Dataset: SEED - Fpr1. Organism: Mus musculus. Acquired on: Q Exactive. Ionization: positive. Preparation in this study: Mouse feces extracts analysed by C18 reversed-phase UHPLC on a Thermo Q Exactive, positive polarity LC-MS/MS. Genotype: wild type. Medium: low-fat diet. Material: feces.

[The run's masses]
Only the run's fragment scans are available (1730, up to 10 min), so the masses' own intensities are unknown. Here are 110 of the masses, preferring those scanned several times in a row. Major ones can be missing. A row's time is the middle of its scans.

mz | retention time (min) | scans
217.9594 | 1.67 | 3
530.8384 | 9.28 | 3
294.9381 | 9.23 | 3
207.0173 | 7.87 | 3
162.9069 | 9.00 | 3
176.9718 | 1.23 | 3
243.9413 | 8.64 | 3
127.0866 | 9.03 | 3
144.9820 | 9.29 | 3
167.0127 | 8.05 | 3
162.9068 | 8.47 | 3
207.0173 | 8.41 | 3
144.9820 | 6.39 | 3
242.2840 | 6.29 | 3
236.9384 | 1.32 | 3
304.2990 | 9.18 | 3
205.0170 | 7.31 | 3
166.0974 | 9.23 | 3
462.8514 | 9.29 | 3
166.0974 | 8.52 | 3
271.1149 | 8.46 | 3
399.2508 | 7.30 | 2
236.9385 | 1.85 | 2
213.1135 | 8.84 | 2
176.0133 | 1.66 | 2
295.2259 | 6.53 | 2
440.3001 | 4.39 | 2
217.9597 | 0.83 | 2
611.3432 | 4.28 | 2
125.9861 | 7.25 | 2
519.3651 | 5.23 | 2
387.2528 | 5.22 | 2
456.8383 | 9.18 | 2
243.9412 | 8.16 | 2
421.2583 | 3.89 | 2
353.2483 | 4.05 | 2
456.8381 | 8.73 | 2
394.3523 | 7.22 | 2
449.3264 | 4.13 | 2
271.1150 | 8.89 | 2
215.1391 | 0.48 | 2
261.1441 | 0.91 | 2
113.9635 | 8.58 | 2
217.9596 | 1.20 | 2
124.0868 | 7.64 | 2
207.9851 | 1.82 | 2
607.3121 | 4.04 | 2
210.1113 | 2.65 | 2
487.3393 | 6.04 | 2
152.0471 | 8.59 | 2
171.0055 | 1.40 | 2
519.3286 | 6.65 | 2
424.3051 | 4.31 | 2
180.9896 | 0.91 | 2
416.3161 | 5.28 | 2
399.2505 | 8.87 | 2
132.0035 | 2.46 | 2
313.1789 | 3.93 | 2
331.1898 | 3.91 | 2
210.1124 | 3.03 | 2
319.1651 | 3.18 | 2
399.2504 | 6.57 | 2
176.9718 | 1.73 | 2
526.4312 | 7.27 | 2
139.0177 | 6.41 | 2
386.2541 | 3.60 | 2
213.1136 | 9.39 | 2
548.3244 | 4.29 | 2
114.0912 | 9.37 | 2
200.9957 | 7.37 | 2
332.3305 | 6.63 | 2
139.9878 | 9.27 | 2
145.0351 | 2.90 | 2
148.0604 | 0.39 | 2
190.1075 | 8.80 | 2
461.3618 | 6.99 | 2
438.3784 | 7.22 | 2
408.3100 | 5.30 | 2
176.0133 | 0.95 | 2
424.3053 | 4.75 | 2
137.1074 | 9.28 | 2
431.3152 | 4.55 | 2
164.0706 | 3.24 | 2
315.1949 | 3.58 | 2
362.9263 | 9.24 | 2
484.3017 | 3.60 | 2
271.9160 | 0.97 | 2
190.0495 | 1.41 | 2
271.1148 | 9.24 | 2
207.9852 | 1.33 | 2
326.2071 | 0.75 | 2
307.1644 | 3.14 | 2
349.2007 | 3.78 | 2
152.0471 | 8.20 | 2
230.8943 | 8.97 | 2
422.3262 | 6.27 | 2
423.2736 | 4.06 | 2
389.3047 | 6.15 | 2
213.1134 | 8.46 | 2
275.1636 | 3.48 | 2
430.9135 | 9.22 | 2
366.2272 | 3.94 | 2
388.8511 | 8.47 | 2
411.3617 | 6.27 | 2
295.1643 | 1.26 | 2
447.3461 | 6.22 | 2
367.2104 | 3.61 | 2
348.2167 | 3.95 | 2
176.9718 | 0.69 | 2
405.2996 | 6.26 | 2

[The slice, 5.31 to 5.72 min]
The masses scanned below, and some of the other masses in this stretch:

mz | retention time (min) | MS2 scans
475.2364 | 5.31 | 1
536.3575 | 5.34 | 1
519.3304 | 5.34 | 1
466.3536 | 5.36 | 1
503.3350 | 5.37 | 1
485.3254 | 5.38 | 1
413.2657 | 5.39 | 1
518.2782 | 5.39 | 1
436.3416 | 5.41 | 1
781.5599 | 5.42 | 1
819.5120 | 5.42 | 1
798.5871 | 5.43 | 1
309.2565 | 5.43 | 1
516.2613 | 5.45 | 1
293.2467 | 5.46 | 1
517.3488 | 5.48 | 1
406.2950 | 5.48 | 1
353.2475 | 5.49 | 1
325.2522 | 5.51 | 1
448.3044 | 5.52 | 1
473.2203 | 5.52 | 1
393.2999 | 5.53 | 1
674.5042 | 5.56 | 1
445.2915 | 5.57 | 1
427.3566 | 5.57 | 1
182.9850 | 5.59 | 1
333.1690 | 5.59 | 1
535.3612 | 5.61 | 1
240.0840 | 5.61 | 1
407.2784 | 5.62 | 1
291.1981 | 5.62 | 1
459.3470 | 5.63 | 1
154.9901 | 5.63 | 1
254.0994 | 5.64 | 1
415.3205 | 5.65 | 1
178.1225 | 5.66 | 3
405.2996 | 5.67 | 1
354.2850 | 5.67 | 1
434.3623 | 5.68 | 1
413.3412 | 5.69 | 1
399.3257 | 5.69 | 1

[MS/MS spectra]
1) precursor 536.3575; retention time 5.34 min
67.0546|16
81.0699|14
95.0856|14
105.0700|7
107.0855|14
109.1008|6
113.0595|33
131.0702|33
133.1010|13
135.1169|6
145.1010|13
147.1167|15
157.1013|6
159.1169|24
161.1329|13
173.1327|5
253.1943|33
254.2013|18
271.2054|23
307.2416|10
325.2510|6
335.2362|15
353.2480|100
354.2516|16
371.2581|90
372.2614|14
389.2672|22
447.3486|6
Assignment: Ion C30H50NO7+, likely [M+NH4]+ of C30H46O7; structure open. Likely class: Steroids and steroid derivatives.
Peak formulas, by exact mass: 447.3486 C28H47O4+; 389.2672 C24H37O4+; 371.2581 C24H35O3+; 325.2510 C23H33O+; 271.2054 C19H27O+; 253.1943 C19H25+; 173.1327 C13H17+; 161.1329 C12H17+; 159.1169 C12H15+; 157.1013 C12H13+; 147.1167 C11H15+; 145.1010 C11H13+; 135.1169 C10H15+; 133.1010 C10H13+; 131.0702 C6H11O3+; 113.0595 C6H9O2+; 109.1008 C8H13+; 107.0855 C8H11+; 105.0700 C8H9+; 95.0856 C7H11+; 81.0699 C6H9+; 67.0546 C5H7+

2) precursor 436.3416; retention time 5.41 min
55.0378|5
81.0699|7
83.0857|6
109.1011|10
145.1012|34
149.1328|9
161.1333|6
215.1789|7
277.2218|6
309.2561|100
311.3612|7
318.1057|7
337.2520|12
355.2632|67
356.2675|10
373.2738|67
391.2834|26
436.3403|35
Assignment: Ion C26H46NO4+, likely [M+NH4]+ of C26H42O4; structure open. Likely class: Steroids and steroid derivatives.
Peak formulas, by exact mass: 436.3403 C26H46NO4+ (precursor); 391.2834 C24H39O4+; 373.2738 C24H37O3+; 355.2632 C24H35O2+; 337.2520 C24H33O+; 215.1789 C16H23+; 161.1333 C12H17+; 149.1328 C11H17+; 145.1012 C11H13+; 109.1011 C8H13+; 83.0857 C6H11+; 81.0699 C6H9+
Possible structures for C26H42O4 [M+NH4]+ (probability): CCOC(=O)CCC(C)C1CCC2C3CCC4CC(O)CCC4(C)C3CC(=O)C12C (in silico) (0.13); COC(=O)CCC(C)C1CCC2C3CCC4CC(OC)CCC4(C)C3CC(=O)C12C (0.06); none of these (0.81)

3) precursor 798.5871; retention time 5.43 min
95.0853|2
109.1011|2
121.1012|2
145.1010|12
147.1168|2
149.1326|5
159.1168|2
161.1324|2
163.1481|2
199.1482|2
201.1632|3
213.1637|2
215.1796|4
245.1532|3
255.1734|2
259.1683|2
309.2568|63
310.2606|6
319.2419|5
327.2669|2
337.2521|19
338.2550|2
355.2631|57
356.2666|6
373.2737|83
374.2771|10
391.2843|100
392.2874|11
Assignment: [2M+NH4]+ of C24H38O4; probably 12-Ketolithocholic acid, CC(CCC(=O)O)C1CCC2C3CCC4CC(O)CCC4(C)C3CC(=O)C12C or a near isomer. Likely class: Steroids and steroid derivatives. Another ion of the same compound would help confirm this.
Peak formulas, by exact mass: 391.2843 C24H39O4+; 373.2737 C24H37O3+; 355.2631 C24H35O2+; 337.2521 C24H33O+; 319.2419 C24H31+; 309.2568 C23H33+; 215.1796 C16H23+; 149.1326 C11H17+; 145.1010 C11H13+

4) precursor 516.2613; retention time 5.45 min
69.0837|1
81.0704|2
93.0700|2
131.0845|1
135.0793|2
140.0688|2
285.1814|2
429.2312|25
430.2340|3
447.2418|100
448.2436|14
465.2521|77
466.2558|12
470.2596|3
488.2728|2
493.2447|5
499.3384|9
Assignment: Ranked ion formulas (unconfirmed): C25H42NO8S+ 0.32. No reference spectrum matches.

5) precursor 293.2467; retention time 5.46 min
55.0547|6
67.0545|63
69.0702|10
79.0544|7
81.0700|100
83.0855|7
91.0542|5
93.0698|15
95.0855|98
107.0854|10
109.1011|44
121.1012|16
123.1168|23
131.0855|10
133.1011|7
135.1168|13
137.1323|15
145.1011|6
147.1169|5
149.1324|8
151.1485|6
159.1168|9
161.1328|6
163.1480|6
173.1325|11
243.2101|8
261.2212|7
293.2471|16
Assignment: A weak lead: FA 18:3 methyl ester, C19H32O2, [M+H]+.
Peak formulas, by exact mass: 293.2471 C19H33O2+ (precursor); 261.2212 C18H29O+; 243.2101 C18H27+; 163.1480 C12H19+; 161.1328 C12H17+; 159.1168 C12H15+; 151.1485 C11H19+; 149.1324 C11H17+; 147.1169 C11H15+; 145.1011 C11H13+; 137.1323 C10H17+; 135.1168 C10H15+; 133.1011 C10H13+; 131.0855 C10H11+; 123.1168 C9H15+; 121.1012 C9H13+; 109.1011 C8H13+; 107.0854 C8H11+; 95.0855 C7H11+; 93.0698 C7H9+; 91.0542 C7H7+; 83.0855 C6H11+; 81.0700 C6H9+; 79.0544 C6H7+; 69.0702 C5H9+; 67.0545 C5H7+; 55.0547 C4H7+

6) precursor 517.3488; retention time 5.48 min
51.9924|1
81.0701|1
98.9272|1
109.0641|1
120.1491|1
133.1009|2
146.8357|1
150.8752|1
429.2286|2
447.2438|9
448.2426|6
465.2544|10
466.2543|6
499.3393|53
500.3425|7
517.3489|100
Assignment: The ion is C29H50NaO6+. This scan alone may not settle the call.
Peak formulas, by exact mass: 517.3489 C29H50NaO6+ (precursor); 499.3393 C29H48NaO5+

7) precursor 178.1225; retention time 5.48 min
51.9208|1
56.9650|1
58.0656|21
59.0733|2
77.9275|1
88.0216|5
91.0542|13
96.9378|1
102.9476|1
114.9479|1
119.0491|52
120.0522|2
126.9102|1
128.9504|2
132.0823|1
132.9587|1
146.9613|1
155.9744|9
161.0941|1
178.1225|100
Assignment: Ion C11H16NO+, likely [M]+ of C11H16NO; structure open. This scan alone may not settle the call.
Peak formulas, by exact mass: 178.1225 C11H16NO+ (precursor); 119.0491 C8H7O+; 91.0542 C7H7+; 58.0656 C3H8N+
Possible structures for C11H16NO [M]+ (probability): (2-formylphenyl)methyl-trimethylazanium, C[N+](C)(C)Cc1ccccc1C=O (0.31); trimethyl(phenacyl)azanium, C[N+](C)(C)CC(=O)c1ccccc1 (0.12); (3-formylphenyl)methyl-trimethylazanium, C[N+](C)(C)Cc1cccc(C=O)c1 (0.11); (4-formylphenyl)methyl-trimethylazanium, C[N+](C)(C)Cc1ccc(C=O)cc1 (0.09); none of these (0.37)

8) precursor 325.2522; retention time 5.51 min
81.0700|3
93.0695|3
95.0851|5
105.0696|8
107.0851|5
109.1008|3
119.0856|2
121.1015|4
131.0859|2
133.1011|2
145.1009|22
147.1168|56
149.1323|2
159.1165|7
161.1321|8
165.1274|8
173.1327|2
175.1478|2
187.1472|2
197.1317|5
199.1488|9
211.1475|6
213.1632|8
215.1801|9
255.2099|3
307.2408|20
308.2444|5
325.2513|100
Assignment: The ion is C23H33O+.
Peak formulas, by exact mass: 325.2513 C23H33O+ (precursor); 307.2408 C23H31+; 255.2099 C19H27+; 215.1801 C16H23+; 213.1632 C16H21+; 211.1475 C16H19+; 199.1488 C15H19+; 197.1317 C15H17+; 165.1274 C11H17O+; 161.1321 C12H17+; 159.1165 C12H15+; 147.1168 C11H15+; 145.1009 C11H13+; 121.1015 C9H13+; 109.1008 C8H13+; 107.0851 C8H11+; 105.0696 C8H9+; 95.0851 C7H11+; 93.0695 C7H9+; 81.0700 C6H9+

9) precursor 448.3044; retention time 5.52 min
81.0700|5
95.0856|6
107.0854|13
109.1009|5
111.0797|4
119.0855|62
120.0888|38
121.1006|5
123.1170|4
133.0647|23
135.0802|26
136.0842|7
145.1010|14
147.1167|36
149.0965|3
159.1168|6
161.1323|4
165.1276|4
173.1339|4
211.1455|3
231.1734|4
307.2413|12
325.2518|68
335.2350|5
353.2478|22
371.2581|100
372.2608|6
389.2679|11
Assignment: Ion C26H42NO5+, likely [M+NH4]+ of C26H38O5; structure open. Likely class: Steroids and steroid derivatives. This scan alone may not settle the call.
Peak formulas, by exact mass: 389.2679 C24H37O4+; 371.2581 C24H35O3+; 353.2478 C24H33O2+; 325.2518 C23H33O+; 307.2413 C23H31+; 165.1276 C11H17O+; 161.1323 C12H17+; 159.1168 C12H15+; 147.1167 C11H15+; 145.1010 C11H13+; 135.0802 C9H11O+; 133.0647 C9H9O+; 121.1006 C9H13+; 119.0855 C9H11+; 109.1009 C8H13+; 107.0854 C8H11+; 95.0856 C7H11+; 81.0700 C6H9+

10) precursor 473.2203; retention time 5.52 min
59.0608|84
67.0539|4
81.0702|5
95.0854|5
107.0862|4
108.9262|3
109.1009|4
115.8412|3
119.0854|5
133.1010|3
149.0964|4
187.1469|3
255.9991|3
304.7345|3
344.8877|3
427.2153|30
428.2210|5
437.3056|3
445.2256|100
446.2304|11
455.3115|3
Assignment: Precursor loses CO to 445.2256, CH2O2 to 427.2153. Low-mass fragments fit 119.0854 C9H11+, 95.0854 C7H11+, 59.0608 C2H7N2+. Ranked ion formulas (unconfirmed): C26H34ClN2O4+ 0.20; C32H29N2O2+ 0.10. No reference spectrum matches.

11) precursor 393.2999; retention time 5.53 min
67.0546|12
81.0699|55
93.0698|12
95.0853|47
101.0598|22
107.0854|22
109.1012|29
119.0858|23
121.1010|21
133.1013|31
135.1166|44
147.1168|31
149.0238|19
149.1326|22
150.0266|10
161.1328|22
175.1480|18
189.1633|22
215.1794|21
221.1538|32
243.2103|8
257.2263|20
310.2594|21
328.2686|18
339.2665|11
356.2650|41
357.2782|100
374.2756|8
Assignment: [M+H]+ of C24H40O4; a weak lead is Hyodeoxycholic acid, CC(CCC(=O)O)C1CCC2C3CC(O)C4CC(O)CCC4(C)C3CCC12C or something close to it. Likely class: Steroids and steroid derivatives.
Peak formulas, by exact mass: 357.2782 C24H37O2+; 257.2263 C19H29+; 243.2103 C18H27+; 221.1538 C14H21O2+; 215.1794 C16H23+; 189.1633 C14H21+; 175.1480 C13H19+; 161.1328 C12H17+; 149.1326 C11H17+; 149.0238 C8H5O3+; 147.1168 C11H15+; 135.1166 C10H15+; 133.1013 C10H13+; 121.1010 C9H13+; 119.0858 C9H11+; 109.1012 C8H13+; 107.0854 C8H11+; 101.0598 C5H9O2+; 95.0853 C7H11+; 93.0698 C7H9+; 81.0699 C6H9+; 67.0546 C5H7+

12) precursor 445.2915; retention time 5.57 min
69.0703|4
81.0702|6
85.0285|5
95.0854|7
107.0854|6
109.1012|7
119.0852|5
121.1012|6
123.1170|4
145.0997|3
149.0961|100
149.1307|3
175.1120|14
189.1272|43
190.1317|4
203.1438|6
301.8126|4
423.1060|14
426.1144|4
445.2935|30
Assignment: Low-mass fragments fit 149.0961 C10H13O+, 121.1012 C9H13+, 119.0852 C9H11+, 109.1012 C8H13+, 107.0854 C8H11+, 95.0854 C7H11+, 85.0285 C4H5O2+, 81.0702 C6H9+. Ranked ion formulas (unconfirmed): C25H42NaO5+ 0.25; C22H41N2O7+ 0.13. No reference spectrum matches.

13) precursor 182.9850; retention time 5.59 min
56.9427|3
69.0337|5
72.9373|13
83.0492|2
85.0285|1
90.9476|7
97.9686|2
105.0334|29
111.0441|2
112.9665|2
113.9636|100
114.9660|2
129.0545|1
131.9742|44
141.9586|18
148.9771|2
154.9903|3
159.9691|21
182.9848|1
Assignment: Reads as inorganic or metal-containing ion.

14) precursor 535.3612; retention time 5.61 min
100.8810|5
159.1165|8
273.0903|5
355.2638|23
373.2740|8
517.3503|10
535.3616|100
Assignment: Ion C31H51O7+; neutral C31H50O7, RDBE 7; structure open.
Peak formulas, by exact mass: 535.3616 C31H51O7+ (precursor); 517.3503 C31H49O6+; 373.2740 C24H37O3+; 355.2638 C24H35O2+; 159.1165 C12H15+

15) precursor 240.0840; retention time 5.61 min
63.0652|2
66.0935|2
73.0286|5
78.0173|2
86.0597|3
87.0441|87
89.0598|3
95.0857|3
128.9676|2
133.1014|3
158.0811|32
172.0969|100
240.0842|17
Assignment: Ion formula probably C9H15NNaO5+. Another ion of the same compound would help confirm this.
Peak formulas, by exact mass: 240.0842 C9H15NNaO5+ (precursor); 172.0969 C8H14NO3+; 158.0811 C7H12NO3+; 87.0441 C4H7O2+; 73.0286 C3H5O2+

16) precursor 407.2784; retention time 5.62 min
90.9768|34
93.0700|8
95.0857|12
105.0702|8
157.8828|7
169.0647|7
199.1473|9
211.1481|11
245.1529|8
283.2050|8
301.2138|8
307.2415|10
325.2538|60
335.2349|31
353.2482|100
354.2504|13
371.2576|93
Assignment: Tentatively 3-alpha-7-beta-12-keto, CC(CCC(=O)O)C1CCC2C3C(O)CC4CC(O)CCC4(C)C3CC(=O)C12C (C24H38O5, [M+H]+). Likely class: Steroids and steroid derivatives.
Peak formulas, by exact mass: 371.2576 C24H35O3+; 353.2482 C24H33O2+; 325.2538 C23H33O+; 307.2415 C23H31+; 245.1529 C16H21O2+; 211.1481 C16H19+; 199.1473 C15H19+; 169.0647 C12H9O+; 105.0702 C8H9+; 95.0857 C7H11+; 93.0700 C7H9+
Possible structures for C24H38O5 [M+H]+ (probability): 3-alpha-7-beta-12-keto, CC(CCC(=O)O)C1CCC2C3C(O)CC4CC(O)CCC4(C)C3CC(=O)C12C (0.58); 3alpha,12beta-Dihydroxy-11-oxo-5beta-cholan-24-oic Acid, CC(CCC(=O)O)C1CCC2C3CCC4CC(O)CCC4(C)C3C(=O)C(O)C12C (0.04); 3alpha,9alpha-Dihydroxy-11-oxo-5beta-cholan-24-oic Acid, CC(CCC(=O)O)C1CCC2C3CCC4CC(O)CCC4(C)C3(O)C(=O)CC12C (0.03); CC(CCC(=O)O)C1CCC2C3C(O)C(=O)C4CC(O)CCC4(C)C3CCC12C (0.03); none of these (0.32)

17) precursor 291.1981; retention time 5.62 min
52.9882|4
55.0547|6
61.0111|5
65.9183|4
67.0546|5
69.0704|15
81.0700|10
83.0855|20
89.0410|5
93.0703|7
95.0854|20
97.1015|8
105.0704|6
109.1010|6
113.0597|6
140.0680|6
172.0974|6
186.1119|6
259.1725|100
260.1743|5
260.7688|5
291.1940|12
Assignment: Precursor loses CH4O to 259.1725. Low-mass fragments fit 97.1015 C7H13+, 83.0855 C6H11+, 81.0700 C6H9+, 69.0704 C5H9+, 67.0546 C5H7+, 55.0547 C4H7+. Ranked ion formulas (unconfirmed): C15H31O3S+ 0.36. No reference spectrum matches.

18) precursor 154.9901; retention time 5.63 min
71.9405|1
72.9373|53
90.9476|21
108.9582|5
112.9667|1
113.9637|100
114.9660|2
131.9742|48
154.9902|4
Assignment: Reads as inorganic or metal-containing ion.

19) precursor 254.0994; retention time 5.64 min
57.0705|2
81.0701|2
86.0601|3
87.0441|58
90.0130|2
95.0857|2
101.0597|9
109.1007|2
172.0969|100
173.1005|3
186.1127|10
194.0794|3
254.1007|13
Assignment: Tentatively 2-[acetyl(2-acetyloxyethyl)amino]ethyl acetate, CC(=O)OCCN(CCOC(C)=O)C(C)=O (C10H17NO5, [M+Na]+). Likely class: Carboxylic acids and derivatives.
Peak formulas, by exact mass: 254.1007 C10H17NNaO5+ (precursor); 186.1127 C9H16NO3+; 172.0969 C8H14NO3+; 101.0597 C5H9O2+; 87.0441 C4H7O2+
Possible structures for C10H17NO5 [M+Na]+ (probability): 2-[acetyl(2-acetyloxyethyl)amino]ethyl acetate, CC(=O)OCCN(CCOC(C)=O)C(C)=O (0.65); none of these (0.35)

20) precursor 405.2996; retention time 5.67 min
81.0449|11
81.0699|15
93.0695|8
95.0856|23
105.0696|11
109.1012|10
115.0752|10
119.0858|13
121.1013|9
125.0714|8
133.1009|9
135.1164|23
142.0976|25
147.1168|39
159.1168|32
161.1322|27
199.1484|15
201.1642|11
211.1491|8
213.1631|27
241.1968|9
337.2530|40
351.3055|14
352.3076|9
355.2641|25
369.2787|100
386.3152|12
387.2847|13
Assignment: Ion C25H41O4+, likely [M+H]+ of C25H40O4; structure open. Likely class: Steroids and steroid derivatives.
Peak formulas, by exact mass: 369.2787 C25H37O2+; 355.2641 C24H35O2+; 337.2530 C24H33O+; 213.1631 C16H21+; 211.1491 C16H19+; 201.1642 C15H21+; 199.1484 C15H19+; 161.1322 C12H17+; 159.1168 C12H15+; 147.1168 C11H15+; 135.1164 C10H15+; 133.1009 C10H13+; 121.1013 C9H13+; 119.0858 C9H11+; 115.0752 C6H11O2+; 109.1012 C8H13+; 105.0696 C8H9+; 95.0856 C7H11+; 93.0695 C7H9+; 81.0699 C6H9+
Possible structures for C25H40O4 [M+H]+ (probability): COC(=O)CCC(C)C1CCC2C3C(=O)CC4CC(O)CCC4(C)C3CCC12C (0.24); COC(=O)CCC(C)C1CCC2C3CC(=O)C4CC(O)CCC4(C)C3CCC12C (0.08); none of these (0.68)

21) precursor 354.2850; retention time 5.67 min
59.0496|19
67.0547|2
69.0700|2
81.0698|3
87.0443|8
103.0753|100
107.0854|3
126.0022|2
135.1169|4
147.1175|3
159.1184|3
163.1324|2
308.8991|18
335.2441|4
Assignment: Ion C17H40NO6+, likely [M+NH4]+ of C17H36O6; structure open. Likely class: Organooxygen compounds.
Peak formulas, by exact mass: 103.0753 C5H11O2+; 87.0443 C4H7O2+; 59.0496 C3H7O+
Possible structures for C17H36O6 [M+NH4]+ (probability): CCCCCCOCCOCCOCCOCCOCCOC (0.15); none of these (0.85)

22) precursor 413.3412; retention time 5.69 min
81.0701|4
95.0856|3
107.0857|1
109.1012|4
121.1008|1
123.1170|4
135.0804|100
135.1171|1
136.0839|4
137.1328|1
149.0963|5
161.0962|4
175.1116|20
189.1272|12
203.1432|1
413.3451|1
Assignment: The ion is C28H45O2+. Likely class: Prenol lipids.
Peak formulas, by exact mass: 413.3451 C28H45O2+ (precursor); 189.1272 C13H17O+; 175.1116 C12H15O+; 161.0962 C11H13O+; 149.0963 C10H13O+; 135.0804 C9H11O+; 109.1012 C8H13+

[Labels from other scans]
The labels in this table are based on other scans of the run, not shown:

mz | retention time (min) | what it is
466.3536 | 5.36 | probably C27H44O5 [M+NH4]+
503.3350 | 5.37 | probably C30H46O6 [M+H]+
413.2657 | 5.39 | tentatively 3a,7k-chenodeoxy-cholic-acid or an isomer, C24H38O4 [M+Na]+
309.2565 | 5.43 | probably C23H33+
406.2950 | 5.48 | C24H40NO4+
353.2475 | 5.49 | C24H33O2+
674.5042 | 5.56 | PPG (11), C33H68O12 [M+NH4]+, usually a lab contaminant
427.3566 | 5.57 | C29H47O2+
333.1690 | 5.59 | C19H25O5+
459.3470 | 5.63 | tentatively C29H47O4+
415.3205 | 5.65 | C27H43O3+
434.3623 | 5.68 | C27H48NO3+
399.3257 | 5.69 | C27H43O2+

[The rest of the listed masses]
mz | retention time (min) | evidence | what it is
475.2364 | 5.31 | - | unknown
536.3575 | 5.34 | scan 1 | probably C30H46O7 [M+NH4]+
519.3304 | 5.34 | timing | probably [M+H]+ of the molecule that gives 536.3575 (C30H46O7)
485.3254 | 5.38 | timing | probably [M+H-H2O]+ of the molecule that gives 503.3350 (C30H46O6)
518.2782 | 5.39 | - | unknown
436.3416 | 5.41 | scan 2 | probably C26H42O4 [M+NH4]+
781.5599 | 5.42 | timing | probably [2M+H]+ of the molecule that gives 798.5871 (likely 12-Ketolithocholic acid or an isomer)
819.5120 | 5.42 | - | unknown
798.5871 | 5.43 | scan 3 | likely 12-Ketolithocholic acid or an isomer, C24H38O4 [2M+NH4]+
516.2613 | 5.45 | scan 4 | unknown
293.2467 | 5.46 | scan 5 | tentatively FA 18:3 methyl ester, C19H32O2 [M+H]+
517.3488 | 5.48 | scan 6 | probably C29H50NaO6+
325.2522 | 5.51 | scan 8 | C23H33O+
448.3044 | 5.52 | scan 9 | probably C26H38O5 [M+NH4]+
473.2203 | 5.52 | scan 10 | unknown
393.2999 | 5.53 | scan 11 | tentatively Hyodeoxycholic acid or an isomer, C24H40O4 [M+H]+
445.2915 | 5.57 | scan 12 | unknown
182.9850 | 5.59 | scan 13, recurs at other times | probably an inorganic or metal-containing ion (perhaps background, or a peak's tail)
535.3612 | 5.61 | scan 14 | C31H51O7+
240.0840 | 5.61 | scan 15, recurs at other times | tentatively C9H15NNaO5+ (perhaps background, or a peak's tail)
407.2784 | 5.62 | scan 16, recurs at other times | tentatively 3-alpha-7-beta-12-keto, C24H38O5 [M+H]+ (perhaps background, or a peak's tail)
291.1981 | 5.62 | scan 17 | unknown
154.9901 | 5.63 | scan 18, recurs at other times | probably an inorganic or metal-containing ion (perhaps background, or a peak's tail)
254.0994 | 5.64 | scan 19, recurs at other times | tentatively 2-[acetyl(2-acetyloxyethyl)amino]ethyl acetate, C10H17NO5 [M+Na]+, usually a lab contaminant (perhaps background, or a peak's tail)
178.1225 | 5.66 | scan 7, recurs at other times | probably C11H16NO [M]+ (perhaps background, or a peak's tail)
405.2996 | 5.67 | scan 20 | probably C25H40O4 [M+H]+
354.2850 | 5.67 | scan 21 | probably C17H36O6 [M+NH4]+
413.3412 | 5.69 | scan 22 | C28H45O2+

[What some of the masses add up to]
- At 5.34 min, 2 masses probably come from one molecule, C30H46O7: 536.3575 [M+NH4]+ and 519.3304 [M+H]+.
- At 5.37 min, 2 masses probably come from one molecule, C30H46O6: 503.3350 [M+H]+ and 485.3254 [M+H-H2O]+.
- At 5.43 min, 2 masses probably come from one molecule, likely 12-Ketolithocholic acid or an isomer (C24H38O4): 798.5871 [2M+NH4]+ and 781.5599 [2M+H]+.